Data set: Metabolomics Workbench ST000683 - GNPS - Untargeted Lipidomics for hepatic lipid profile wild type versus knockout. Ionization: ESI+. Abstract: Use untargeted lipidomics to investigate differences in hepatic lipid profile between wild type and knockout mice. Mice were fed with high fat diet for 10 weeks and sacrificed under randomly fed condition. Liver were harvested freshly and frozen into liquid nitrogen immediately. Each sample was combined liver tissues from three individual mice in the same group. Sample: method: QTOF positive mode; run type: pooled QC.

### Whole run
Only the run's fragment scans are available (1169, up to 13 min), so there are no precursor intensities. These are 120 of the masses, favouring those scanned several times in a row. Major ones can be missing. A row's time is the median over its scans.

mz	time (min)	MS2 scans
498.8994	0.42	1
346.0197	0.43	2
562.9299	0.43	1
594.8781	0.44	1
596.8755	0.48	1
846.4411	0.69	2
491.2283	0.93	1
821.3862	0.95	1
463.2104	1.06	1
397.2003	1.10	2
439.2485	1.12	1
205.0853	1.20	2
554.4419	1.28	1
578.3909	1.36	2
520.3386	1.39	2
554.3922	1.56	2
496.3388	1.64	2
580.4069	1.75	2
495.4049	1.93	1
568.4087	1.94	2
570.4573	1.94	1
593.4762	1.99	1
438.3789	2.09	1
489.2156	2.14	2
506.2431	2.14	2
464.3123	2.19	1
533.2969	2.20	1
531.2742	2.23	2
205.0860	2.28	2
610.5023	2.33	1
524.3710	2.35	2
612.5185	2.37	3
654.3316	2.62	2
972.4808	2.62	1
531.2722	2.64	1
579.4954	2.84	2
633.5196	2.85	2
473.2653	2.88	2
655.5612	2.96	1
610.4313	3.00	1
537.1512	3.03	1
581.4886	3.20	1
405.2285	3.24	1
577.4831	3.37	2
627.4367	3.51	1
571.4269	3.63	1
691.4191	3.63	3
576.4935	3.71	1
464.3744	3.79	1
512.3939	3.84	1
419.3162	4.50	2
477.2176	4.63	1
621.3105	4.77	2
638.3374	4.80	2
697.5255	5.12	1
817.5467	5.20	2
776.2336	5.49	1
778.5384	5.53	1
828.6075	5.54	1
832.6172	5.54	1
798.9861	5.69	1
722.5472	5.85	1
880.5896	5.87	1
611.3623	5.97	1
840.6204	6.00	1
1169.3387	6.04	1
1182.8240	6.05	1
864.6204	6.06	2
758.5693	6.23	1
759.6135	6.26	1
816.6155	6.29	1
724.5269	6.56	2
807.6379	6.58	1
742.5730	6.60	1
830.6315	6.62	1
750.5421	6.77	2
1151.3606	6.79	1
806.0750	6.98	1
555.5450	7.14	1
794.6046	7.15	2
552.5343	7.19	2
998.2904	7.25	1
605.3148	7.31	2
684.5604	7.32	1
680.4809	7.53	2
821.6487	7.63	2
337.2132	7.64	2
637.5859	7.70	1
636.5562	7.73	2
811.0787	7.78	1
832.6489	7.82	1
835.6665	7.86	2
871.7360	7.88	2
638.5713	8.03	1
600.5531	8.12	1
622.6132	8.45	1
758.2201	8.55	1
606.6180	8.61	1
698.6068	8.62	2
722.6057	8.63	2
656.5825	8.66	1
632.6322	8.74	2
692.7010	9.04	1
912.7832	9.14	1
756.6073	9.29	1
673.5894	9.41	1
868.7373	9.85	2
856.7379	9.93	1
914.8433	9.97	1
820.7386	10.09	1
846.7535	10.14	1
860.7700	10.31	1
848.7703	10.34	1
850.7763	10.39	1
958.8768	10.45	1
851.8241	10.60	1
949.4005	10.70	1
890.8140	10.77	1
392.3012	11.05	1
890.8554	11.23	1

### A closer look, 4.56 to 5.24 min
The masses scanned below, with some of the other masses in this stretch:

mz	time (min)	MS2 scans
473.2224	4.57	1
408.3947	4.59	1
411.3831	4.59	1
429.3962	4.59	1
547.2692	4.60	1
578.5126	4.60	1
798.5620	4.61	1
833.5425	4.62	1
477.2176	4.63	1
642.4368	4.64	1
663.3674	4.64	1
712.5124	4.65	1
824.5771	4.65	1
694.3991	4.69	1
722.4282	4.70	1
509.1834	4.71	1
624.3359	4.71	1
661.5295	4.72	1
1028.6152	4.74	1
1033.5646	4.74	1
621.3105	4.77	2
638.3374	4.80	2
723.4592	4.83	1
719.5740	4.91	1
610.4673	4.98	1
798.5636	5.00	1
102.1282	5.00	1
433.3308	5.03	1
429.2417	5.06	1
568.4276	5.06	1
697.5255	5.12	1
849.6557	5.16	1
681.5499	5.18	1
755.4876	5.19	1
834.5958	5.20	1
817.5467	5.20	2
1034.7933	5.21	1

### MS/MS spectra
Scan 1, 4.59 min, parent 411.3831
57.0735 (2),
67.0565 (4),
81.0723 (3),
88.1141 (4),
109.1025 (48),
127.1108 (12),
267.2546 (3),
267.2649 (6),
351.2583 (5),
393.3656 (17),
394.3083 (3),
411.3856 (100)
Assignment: Ion formula C26H51O3+; adduct and structure open. Another ion of the same compound would help confirm this.

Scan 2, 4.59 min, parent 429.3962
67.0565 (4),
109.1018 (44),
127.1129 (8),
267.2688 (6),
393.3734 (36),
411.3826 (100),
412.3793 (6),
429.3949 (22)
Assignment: C26H53O4+; most likely C26H52O4 as [M+H]+. No structure assigned.
Peaks: 109.1018 = C8H13+; 267.2688 = C18H35O+; 393.3734 = C26H49O2+ (2 H2O lost); 411.3826 = C26H51O3+ (H2O lost); 429.3949 = C26H53O4+ precursor

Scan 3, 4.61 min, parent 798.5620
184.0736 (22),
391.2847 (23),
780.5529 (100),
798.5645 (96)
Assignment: C44H81NO9P+; most likely C44H80NO9P as [M+H]+. No structure assigned. Likely class: Glycerophospholipids.
Peaks: 184.0736 = C5H15NO4P+; 391.2847 = C24H39O4+; 780.5529 = C44H79NO8P+ (H2O lost); 798.5645 = C44H81NO9P+ precursor

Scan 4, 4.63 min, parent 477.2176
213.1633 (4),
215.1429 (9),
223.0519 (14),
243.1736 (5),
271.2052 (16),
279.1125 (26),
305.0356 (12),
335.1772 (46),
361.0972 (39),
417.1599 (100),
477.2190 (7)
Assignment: Tentative formulas, best first: C31H29N2O3+, score 0.28.

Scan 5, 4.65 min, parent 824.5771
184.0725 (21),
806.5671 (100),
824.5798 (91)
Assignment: A weak lead: PC 36:2;O, C44H84NO9P, [M+Na]+. Another ion of the same compound would help confirm this.
Peaks: 806.5671 = C44H82NNaO8P+ (H2O lost); 824.5798 = C44H84NNaO9P+ precursor

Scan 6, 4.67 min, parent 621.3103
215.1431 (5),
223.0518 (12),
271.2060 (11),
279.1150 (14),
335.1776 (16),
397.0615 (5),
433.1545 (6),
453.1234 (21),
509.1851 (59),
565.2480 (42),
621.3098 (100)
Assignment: C33H51O7P2+; most likely C33H50O7P2 as [M+H]+. No structure assigned.
Peaks: 215.1431 = C15H19O+; 223.0518 = C11H12O3P+; 271.2060 = C19H27O+; 279.1150 = C15H20O3P+; 397.0615 = C17H19O7P2+; 433.1545 = C19H31O7P2+; 453.1234 = C21H27O7P2+; 509.1851 = C25H35O7P2+; 565.2480 = C29H43O7P2+ (C4H8 lost); 621.3098 = C33H51O7P2+ precursor

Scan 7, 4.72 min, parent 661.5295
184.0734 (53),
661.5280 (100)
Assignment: [M+H]+ of SM 31:1;O2, C36H73N2O6P (rule-based lipid annotation).
Peaks: 184.0734 = C5H15NO4P+; 661.5280 = C36H74N2O6P+ precursor

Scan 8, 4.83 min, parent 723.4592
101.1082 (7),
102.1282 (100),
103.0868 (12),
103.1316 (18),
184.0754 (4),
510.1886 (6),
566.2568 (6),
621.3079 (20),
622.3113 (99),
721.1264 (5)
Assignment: Small ions: 103.0868 C4H11N2O+, 102.1282 C6H16N+, 101.1082 C5H13N2+.

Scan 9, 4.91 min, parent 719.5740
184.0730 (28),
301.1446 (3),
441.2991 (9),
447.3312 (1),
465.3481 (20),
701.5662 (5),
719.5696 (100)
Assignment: C39H80N2O7P+; most likely C39H79N2O7P as [M+H]+. No structure assigned.
Peaks: 184.0730 = C5H15NO4P+; 301.1446 = C18H21O4+; 441.2991 = C21H46O7P+; 719.5696 = C39H80N2O7P+ precursor

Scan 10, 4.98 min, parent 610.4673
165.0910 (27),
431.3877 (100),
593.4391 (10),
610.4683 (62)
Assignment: [M+NH4]+ of C35H60O7; a weak lead is Cc1c(C)c2c(c(C)c1OC1OC(CO)C(O)C(O)C1O)CCC(C)(CCCC(C)CCCC(C)CCCC(C)C)O2 or something close to it.
Peaks: 165.0910 = C10H13O2+; 431.3877 = C29H51O2+; 593.4391 = C35H61O7+ (NH3 lost); 610.4683 = C35H64NO7+ precursor

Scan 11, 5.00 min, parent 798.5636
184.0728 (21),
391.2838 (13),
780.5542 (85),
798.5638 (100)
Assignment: C44H81NO9P+; most likely C44H80NO9P as [M+H]+. No structure assigned.
Peaks: 184.0728 = C5H15NO4P+; 391.2838 = C24H39O4+; 780.5542 = C44H79NO8P+ (H2O lost); 798.5638 = C44H81NO9P+ precursor

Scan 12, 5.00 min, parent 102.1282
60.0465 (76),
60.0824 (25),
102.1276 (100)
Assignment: Tentative composition C6H16N+.

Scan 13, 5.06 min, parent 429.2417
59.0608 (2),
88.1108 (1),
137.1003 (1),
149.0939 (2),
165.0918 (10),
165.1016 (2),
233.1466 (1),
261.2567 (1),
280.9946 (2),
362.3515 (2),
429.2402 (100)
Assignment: Small ions: 165.0918 C10H13O2+, 59.0608 C2H7N2+.

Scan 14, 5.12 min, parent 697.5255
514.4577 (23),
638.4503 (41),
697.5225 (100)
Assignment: [M+Na]+ of SM 32:1;O2, C37H75N2O6P.
Peaks: 514.4577 = C32H61NNaO2+; 638.4503 = C34H66NNaO6P+ (C3H9N lost); 697.5225 = C37H75N2NaO6P+ precursor

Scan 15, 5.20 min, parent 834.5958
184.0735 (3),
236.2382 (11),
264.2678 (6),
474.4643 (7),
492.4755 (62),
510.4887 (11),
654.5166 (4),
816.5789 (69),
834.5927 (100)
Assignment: A weak lead: Hex2Cer 32:1;O2, C44H83NO13, [M+H]+.
Peaks: 236.2382 = C16H30N+; 264.2678 = C18H34N+; 474.4643 = C32H60NO+; 492.4755 = C32H62NO2+; 510.4887 = C32H64NO3+; 654.5166 = C34H72NO10+; 816.5789 = C44H82NO12+ (H2O lost); 834.5927 = C44H84NO13+ precursor

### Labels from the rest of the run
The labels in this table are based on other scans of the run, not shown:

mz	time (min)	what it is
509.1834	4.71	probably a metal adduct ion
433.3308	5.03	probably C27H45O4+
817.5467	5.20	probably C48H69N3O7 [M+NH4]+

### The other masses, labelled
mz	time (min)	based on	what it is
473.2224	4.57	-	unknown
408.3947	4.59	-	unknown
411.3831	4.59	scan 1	probably C26H51O3+
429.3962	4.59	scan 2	probably C26H52O4 [M+H]+
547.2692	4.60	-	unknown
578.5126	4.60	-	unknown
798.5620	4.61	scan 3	probably C44H80NO9P [M+H]+
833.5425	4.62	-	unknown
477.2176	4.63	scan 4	unknown
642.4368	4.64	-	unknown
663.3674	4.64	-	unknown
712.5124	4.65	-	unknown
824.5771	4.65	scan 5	tentatively PC 36:2;O, C44H84NO9P [M+Na]+
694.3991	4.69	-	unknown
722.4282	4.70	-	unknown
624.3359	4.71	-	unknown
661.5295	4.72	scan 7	SM 31:1;O2, C36H73N2O6P [M+H]+
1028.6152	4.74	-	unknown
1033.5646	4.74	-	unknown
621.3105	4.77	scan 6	probably C33H50O7P2 [M+H]+
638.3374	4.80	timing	probably [M+NH4]+ of the molecule that gives 621.3105 (C33H50O7P2)
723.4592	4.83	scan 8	unknown
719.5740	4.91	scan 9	probably C39H79N2O7P [M+H]+
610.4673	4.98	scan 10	tentatively Cc1c(C)c2c(c(C)c1OC1OC(CO)C(O)C(O)C1O)CCC(C)(CCCC(C)CCCC(C)CCCC(C)C)O2 or an isomer, C35H60O7 [M+NH4]+
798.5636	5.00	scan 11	probably C44H80NO9P [M+H]+
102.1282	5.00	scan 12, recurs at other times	tentatively C6H16N+ (perhaps background, or a peak's tail)
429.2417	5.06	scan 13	unknown
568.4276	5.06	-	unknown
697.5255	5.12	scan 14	SM 32:1;O2, C37H75N2O6P [M+Na]+
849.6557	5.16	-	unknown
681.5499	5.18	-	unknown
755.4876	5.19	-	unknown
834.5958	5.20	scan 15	tentatively Hex2Cer 32:1;O2, C44H83NO13 [M+H]+
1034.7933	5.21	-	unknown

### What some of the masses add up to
- At 4.77 min, 2 masses probably come from one molecule, C33H50O7P2: 621.3105 [M+H]+ and 638.3374 [M+NH4]+.